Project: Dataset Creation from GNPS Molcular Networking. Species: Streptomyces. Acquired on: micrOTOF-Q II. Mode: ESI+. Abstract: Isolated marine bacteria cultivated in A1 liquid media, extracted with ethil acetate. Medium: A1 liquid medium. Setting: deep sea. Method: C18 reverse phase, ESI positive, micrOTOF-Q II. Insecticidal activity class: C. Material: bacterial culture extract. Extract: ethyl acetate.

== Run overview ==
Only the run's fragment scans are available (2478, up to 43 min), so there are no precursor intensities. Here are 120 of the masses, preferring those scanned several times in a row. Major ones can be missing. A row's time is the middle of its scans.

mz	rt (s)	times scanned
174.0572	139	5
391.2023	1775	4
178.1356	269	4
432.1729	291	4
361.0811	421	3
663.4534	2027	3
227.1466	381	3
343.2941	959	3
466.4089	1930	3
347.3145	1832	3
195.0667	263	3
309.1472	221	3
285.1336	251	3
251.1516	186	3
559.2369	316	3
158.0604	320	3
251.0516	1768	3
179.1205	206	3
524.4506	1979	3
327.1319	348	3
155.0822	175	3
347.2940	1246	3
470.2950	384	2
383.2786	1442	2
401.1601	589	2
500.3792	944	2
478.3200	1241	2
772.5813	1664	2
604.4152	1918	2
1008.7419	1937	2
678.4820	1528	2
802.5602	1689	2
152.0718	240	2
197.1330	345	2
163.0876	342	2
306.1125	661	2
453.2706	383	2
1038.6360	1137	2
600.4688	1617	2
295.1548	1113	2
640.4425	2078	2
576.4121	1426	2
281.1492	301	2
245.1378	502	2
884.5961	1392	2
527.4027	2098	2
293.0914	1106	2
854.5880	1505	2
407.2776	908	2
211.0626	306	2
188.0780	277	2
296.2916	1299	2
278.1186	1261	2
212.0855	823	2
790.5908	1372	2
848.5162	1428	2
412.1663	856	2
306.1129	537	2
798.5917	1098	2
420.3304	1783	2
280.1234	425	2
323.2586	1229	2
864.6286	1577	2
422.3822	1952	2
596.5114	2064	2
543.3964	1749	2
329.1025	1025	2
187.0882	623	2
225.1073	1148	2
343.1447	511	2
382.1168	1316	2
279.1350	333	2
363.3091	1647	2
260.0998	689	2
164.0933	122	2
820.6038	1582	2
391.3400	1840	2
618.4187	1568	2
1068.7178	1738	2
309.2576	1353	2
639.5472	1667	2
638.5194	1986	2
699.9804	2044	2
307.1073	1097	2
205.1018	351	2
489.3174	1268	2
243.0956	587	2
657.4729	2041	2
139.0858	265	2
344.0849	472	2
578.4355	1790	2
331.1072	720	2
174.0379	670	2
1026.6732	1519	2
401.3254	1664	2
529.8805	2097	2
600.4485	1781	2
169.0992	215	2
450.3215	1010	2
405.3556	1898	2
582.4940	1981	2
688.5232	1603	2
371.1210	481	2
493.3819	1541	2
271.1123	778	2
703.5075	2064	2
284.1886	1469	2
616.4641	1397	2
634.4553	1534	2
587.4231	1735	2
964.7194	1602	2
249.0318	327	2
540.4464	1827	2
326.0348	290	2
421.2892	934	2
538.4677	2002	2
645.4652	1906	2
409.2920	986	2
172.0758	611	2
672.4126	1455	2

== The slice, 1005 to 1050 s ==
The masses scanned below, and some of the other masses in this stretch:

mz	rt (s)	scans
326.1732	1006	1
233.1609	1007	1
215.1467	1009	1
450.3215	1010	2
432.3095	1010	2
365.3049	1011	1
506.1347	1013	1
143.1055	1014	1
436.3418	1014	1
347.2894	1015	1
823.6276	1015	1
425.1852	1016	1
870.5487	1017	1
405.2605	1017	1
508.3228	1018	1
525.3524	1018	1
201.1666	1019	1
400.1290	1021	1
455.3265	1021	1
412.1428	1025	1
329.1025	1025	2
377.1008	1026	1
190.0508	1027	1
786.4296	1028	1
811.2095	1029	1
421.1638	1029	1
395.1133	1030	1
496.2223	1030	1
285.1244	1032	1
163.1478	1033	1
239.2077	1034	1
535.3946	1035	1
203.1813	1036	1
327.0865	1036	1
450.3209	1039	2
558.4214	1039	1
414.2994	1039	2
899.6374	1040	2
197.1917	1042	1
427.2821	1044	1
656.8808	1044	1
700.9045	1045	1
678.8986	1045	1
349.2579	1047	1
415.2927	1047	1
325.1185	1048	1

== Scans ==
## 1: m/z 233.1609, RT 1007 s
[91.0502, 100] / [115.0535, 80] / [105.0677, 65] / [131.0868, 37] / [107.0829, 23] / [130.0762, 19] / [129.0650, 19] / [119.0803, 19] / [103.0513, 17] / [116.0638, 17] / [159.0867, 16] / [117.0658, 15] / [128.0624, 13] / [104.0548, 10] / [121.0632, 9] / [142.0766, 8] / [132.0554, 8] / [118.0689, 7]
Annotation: By mass alone: 129.0650 C5H9N2O2+, 119.0803 C4H11N2O2+.

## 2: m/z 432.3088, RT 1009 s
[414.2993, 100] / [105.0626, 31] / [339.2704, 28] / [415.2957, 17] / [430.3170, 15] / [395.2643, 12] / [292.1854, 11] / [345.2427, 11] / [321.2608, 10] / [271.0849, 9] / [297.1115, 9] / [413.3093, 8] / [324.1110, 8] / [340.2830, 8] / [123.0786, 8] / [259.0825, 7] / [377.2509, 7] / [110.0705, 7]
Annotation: The ion is C26H42NO4+.

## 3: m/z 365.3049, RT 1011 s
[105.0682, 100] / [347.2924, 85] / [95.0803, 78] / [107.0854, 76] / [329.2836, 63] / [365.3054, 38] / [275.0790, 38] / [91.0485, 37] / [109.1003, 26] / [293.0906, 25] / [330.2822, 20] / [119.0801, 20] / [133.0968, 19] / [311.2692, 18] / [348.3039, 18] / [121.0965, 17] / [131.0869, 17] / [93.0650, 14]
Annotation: The ion is C23H41O3+. (p = 0.99).
Fragment ions: 365.3054 C23H41O3+ precursor | 347.2924 C23H39O2+ (loss of H2O) | 329.2836 C23H37O+ (loss of 2 H2O) | 109.1003 C8H13+ | 107.0854 C8H11+ | 105.0682 C8H9+
Candidates for C23H40O3 [M+H]+, with the chance of each: 5-heptadec-8-enyl-4,5-dihydroxycyclohex-2-en-1-one, CCCCCCCCC=CCCCCCCCC1(O)CC(=O)C=CC1O (12%) | 4-[(Z)-heptadec-10-enyl]-4,6-dihydroxycyclohex-2-en-1-one, CCCCCCC=CCCCCCCCCCC1(O)C=CC(=O)C(O)C1 (5%) | none of these (83%)

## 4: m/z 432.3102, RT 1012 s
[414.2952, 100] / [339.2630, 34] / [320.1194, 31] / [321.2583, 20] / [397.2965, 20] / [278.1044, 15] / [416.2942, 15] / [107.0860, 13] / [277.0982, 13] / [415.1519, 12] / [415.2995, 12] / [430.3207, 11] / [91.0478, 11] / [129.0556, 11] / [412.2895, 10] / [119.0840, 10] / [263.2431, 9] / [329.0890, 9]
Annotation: The ion is C26H42NO4+.

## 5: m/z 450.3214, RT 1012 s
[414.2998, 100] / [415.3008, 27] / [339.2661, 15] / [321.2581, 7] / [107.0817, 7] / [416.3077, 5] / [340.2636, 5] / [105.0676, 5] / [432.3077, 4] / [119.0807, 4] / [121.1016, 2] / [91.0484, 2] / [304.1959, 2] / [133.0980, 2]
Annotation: [M+H]+ of C26H43NO5: Glycoursodeoxycholic acid, CC(CCC(=O)NCC(=O)O)C1CCC2C3C(O)CC4CC(O)CCC4(C)C3CCC12C, or an isomer much like it. (p = 1.00). Class: Steroids and steroid derivatives.
Fragment ions: 432.3077 C26H42NO4+ (loss of H2O) | 414.2998 C26H40NO3+ (loss of 2 H2O) | 340.2636 C23H34NO+ | 339.2661 C24H35O+ | 321.2581 C24H33+

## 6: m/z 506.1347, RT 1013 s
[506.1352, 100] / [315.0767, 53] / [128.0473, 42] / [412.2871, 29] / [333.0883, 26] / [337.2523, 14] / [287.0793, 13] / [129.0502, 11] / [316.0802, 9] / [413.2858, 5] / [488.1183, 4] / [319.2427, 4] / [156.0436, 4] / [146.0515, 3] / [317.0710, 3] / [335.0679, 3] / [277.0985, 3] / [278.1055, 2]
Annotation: Best ion formula, uncertain: C24H23F3N3O4S+. (p = 0.58).
Fragment ions: 506.1352 C24H23F3N3O4S+ precursor | 146.0515 C5H6F2N3+
Candidates for C24H22F3N3O4S [M+H]+, with the chance of each: COc1ccc(C(F)(F)F)cc1NC(=O)CN1C(=O)SC(=Cc2ccc(N3CCCC3)cc2)C1=O (37%) | none of these (63%)

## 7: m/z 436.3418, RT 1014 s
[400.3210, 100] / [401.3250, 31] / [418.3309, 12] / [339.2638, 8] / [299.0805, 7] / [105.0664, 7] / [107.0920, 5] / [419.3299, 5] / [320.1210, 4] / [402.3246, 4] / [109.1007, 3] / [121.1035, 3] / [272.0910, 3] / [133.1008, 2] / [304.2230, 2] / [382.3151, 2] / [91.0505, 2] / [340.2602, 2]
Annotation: Ion C26H46NO4+, likely [M+H]+ of C26H45NO4; structure open. (p = 0.85).
Fragment ions: 418.3309 C26H44NO3+ (loss of H2O) | 400.3210 C26H42NO2+ (loss of 2 H2O)

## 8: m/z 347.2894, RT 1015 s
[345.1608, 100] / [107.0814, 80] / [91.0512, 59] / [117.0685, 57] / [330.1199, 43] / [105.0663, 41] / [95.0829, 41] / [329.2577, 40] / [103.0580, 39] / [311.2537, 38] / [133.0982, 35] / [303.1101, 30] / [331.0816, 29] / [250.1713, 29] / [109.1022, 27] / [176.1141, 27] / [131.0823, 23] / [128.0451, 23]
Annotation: Unknown.

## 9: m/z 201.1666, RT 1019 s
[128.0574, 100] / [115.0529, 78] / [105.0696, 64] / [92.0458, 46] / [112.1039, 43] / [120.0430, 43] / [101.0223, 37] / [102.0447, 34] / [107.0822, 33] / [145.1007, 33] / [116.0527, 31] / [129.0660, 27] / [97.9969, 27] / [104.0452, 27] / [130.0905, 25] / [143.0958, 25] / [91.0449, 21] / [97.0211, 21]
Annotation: Unknown.

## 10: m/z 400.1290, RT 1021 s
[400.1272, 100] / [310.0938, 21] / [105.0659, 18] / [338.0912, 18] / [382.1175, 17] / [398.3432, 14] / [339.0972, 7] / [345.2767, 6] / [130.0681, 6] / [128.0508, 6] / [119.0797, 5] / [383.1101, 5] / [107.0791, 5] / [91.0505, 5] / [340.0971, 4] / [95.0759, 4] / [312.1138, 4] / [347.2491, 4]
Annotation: Best ion formula, uncertain: C23H18N3O4+.

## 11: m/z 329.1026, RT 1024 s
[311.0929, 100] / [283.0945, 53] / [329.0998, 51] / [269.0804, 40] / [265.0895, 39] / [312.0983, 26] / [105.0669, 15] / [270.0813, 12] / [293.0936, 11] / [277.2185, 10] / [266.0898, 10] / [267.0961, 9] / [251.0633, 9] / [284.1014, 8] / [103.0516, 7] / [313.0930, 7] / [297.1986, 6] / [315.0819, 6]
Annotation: Ion C18H17O6+, likely [M+H]+ of C18H16O6; structure open.

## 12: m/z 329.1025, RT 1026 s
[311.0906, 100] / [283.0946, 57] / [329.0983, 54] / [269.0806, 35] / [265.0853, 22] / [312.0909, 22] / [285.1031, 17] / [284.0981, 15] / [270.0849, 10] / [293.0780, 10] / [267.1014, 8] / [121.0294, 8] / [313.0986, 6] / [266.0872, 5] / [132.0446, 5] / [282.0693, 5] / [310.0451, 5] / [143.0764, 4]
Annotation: Ion C18H17O6+, likely [M+H]+ of C18H16O6; structure open. (p = 0.94).
Fragment ions: 329.0983 C18H17O6+ precursor | 311.0906 C18H15O5+ (loss of H2O) | 293.0780 C18H13O4+ (loss of 2 H2O) | 283.0946 C17H15O4+ (loss of CH2O2) | 269.0806 C16H13O4+ (loss of C2H4O2) | 267.1014 C17H15O3+ (loss of CH2O3) | 265.0853 C17H13O3+ (loss of CH2O2 + H2O)
Candidates for C18H16O6 [M+H]+, with the chance of each: Frenolicin B, CCCC1OC2CC(=O)OC2C2=C1C(=O)c1c(O)cccc1C2=O (46%) | none of these (54%)

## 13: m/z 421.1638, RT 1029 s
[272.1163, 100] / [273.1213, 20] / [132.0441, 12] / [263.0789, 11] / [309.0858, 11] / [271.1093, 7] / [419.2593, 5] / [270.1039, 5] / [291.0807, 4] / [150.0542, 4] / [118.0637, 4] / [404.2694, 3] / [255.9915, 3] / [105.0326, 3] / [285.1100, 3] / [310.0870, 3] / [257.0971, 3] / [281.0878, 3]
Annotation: Formula candidates: C17H29N2O8S+ 0.10.

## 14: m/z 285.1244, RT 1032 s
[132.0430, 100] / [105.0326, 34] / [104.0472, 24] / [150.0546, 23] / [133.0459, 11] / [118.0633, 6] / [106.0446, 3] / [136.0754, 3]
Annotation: Formula candidates: C16H17N2O3+ 0.49.

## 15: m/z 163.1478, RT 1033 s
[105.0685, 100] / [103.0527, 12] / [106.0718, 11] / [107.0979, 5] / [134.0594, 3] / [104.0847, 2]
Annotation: Formula candidates: C12H19+ 0.73.

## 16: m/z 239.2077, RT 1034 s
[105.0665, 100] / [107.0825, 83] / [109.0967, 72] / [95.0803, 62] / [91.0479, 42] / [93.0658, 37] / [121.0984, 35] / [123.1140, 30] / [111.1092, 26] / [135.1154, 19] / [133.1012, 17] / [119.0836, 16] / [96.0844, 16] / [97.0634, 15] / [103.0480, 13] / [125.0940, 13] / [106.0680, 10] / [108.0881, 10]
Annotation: No confident match or formula.

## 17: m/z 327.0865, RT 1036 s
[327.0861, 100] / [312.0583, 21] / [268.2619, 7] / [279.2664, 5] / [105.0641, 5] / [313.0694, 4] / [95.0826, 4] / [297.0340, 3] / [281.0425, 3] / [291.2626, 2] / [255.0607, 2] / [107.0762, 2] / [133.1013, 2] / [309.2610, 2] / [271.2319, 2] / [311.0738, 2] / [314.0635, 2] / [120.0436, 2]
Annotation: Best ion formula, uncertain: C18H15O6+.

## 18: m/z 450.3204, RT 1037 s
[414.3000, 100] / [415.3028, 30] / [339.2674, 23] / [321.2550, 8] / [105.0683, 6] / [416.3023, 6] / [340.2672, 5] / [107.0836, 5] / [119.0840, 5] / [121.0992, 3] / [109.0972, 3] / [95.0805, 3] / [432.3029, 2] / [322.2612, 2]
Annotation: The ion is C26H44NO5+. (p = 1.00). Class: Steroids and steroid derivatives. May be an in-source fragment.
Fragment ions: 414.3000 C26H40NO3+ (loss of 2 H2O) | 339.2674 C24H35O+ | 321.2550 C24H33+ | 119.0840 C9H11+ | 105.0683 C8H9+

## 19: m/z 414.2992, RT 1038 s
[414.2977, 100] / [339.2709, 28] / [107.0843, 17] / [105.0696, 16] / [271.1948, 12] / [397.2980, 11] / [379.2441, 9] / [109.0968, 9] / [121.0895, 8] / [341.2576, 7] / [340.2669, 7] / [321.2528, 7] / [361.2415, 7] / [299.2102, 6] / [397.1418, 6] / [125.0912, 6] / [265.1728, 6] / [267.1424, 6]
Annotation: Best ion formula, uncertain: C26H40NO3+. May be an in-source fragment.

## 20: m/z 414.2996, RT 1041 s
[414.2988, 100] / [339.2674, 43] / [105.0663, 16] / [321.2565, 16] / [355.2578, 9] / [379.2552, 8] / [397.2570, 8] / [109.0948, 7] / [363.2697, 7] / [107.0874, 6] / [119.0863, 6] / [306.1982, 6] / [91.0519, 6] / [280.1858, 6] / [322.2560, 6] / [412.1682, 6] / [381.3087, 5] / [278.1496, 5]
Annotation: Best ion formula, uncertain: C26H40NO3+. May be an in-source fragment.

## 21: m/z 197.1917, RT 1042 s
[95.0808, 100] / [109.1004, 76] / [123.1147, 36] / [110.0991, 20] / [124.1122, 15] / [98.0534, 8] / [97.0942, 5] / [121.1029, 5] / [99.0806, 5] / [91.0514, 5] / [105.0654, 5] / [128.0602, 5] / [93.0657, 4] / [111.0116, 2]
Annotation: By mass alone: 99.0806 C6H11O+.

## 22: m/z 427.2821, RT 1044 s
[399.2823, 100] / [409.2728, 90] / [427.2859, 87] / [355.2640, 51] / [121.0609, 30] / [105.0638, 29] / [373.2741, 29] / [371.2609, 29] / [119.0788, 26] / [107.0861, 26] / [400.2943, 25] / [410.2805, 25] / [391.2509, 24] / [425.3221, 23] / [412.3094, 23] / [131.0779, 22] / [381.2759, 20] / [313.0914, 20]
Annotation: Precursor loses CH2O2 to 381.2759. By mass alone: 107.0861 C8H11+.

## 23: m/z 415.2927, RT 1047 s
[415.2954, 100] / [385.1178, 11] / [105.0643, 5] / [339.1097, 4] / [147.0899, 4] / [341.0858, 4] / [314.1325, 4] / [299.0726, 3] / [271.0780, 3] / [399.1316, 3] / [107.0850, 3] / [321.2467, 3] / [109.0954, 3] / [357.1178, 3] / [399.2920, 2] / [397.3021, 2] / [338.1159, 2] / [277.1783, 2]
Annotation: By mass alone: 107.0850 C8H11+, 105.0643 C3H9N2O2+.

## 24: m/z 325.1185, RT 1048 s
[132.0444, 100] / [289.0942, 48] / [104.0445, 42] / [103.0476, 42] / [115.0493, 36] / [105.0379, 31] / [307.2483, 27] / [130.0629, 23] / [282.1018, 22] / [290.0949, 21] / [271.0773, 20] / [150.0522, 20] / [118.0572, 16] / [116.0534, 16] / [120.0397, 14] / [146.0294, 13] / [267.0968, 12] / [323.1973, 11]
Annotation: Ion C18H17N2O4+, likely [M+H]+ of C18H16N2O4; structure open.

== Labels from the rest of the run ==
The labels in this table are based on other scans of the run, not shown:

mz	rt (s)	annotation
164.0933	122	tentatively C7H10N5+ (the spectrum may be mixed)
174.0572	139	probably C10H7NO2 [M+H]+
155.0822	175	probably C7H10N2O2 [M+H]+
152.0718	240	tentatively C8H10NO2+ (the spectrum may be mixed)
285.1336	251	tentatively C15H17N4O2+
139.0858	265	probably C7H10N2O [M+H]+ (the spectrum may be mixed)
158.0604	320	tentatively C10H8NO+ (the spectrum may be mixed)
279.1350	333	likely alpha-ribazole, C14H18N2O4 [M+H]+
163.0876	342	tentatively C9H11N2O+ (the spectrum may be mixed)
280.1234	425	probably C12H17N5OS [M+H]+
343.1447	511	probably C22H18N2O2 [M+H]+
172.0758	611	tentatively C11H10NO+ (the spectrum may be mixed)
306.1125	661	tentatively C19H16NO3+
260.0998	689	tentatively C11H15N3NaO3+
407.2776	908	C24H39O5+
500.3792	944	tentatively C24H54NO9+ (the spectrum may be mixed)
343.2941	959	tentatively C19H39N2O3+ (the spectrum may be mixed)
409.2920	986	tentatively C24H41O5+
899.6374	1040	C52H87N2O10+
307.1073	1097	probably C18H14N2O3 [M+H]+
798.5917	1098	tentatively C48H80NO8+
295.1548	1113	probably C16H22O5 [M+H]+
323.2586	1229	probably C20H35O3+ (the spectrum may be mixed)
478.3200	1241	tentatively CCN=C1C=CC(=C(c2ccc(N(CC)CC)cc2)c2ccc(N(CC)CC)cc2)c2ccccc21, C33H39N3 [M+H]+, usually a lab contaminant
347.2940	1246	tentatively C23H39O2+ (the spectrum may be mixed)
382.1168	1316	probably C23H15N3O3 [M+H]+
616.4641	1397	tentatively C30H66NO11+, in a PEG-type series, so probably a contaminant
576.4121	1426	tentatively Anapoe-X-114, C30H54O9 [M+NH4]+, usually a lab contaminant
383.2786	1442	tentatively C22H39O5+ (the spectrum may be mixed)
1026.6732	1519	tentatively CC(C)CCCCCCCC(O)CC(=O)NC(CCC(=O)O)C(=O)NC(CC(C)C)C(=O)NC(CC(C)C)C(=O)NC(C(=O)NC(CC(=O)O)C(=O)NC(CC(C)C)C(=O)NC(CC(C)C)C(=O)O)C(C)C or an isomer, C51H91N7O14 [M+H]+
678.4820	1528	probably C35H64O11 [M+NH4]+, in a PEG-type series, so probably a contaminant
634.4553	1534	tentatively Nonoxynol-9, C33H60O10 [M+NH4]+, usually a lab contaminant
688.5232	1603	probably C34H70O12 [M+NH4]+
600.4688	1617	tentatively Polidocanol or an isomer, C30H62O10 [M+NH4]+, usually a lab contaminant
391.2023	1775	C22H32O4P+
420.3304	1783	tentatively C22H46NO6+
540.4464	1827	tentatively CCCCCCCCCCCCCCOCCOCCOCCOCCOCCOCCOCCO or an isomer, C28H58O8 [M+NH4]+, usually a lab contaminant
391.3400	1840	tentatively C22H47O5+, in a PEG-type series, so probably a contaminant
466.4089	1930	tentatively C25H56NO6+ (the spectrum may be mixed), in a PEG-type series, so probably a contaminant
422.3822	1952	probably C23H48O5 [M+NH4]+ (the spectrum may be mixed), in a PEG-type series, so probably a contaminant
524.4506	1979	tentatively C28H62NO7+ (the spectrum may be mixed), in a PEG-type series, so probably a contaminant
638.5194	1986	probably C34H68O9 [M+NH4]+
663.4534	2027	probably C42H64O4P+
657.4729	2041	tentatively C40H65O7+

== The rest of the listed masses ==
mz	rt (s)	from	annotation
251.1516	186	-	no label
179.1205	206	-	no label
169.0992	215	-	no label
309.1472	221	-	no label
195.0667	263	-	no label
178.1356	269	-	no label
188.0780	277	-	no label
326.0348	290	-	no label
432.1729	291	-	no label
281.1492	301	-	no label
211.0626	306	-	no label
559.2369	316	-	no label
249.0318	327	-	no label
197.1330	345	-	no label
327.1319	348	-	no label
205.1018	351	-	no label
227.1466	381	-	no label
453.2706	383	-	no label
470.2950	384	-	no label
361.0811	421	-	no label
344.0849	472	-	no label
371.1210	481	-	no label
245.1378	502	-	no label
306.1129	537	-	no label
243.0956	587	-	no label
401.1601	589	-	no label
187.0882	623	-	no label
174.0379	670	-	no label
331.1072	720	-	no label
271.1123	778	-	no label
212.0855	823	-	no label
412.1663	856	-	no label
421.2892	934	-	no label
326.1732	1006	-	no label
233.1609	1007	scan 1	no label
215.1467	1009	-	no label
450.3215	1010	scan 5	Glycoursodeoxycholic acid or an isomer, C26H43NO5 [M+H]+
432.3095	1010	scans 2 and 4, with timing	probably [M+H-H2O]+ of the molecule that gives 450.3215 (Glycoursodeoxycholic acid or an isomer)
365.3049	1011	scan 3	C23H41O3+
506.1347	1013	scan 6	tentatively C24H23F3N3O4S+
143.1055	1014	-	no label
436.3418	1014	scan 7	probably C26H45NO4 [M+H]+
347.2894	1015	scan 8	no label
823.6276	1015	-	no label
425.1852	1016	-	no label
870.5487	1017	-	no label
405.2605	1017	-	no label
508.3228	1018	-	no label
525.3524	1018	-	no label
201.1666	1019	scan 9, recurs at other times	no label (perhaps background, or a peak's tail)
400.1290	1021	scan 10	tentatively C23H18N3O4+
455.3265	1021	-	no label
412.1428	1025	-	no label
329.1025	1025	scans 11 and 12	probably C18H16O6 [M+H]+
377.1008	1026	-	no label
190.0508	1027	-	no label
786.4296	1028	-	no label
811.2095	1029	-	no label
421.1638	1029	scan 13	no label
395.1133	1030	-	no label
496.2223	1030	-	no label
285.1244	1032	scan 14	no label
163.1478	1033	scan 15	no label
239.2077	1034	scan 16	no label
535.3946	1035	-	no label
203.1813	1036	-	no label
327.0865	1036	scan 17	tentatively C18H15O6+
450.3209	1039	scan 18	C26H44NO5+
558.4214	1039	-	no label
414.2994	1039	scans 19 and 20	tentatively C26H40NO3+
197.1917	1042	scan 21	no label
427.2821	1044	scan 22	no label
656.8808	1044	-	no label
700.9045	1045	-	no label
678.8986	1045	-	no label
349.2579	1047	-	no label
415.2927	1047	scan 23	no label
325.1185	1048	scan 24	probably C18H16N2O4 [M+H]+
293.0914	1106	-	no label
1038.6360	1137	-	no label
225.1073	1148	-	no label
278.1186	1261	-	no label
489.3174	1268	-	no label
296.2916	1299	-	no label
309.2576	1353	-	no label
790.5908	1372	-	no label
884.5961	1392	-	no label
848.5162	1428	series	likely an ethoxylated polymer, one of a series with steps of C2H4O
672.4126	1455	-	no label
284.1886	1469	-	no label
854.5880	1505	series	likely an ethoxylated polymer, one of a series with steps of C2H4O
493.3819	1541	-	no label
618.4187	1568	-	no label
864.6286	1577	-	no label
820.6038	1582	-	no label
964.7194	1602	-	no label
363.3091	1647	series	likely an ethoxylated polymer, one of a series with steps of C2H4O
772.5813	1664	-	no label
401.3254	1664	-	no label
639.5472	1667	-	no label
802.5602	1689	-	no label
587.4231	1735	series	likely an ethoxylated polymer, one of a series with steps of C2H4O
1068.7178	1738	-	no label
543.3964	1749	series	likely an ethoxylated polymer, one of a series with steps of C2H4O
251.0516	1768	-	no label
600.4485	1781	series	likely an ethoxylated polymer, one of a series with steps of C2H4O
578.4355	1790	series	likely an ethoxylated polymer, one of a series with steps of C2H4O
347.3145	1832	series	likely an ethoxylated polymer, one of a series with steps of C2H4O
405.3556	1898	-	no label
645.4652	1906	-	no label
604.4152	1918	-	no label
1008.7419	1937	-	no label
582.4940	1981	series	likely an ethoxylated polymer, one of a series with steps of C2H4O
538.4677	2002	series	likely an ethoxylated polymer, one of a series with steps of C2H4O
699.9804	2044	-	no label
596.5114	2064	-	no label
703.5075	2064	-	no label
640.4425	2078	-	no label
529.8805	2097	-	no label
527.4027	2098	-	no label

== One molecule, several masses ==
- At 1010 s, 2 masses probably come from one molecule, Glycoursodeoxycholic acid or an isomer (C26H43NO5): 450.3215 [M+H]+ and 432.3095 [M+H-H2O]+.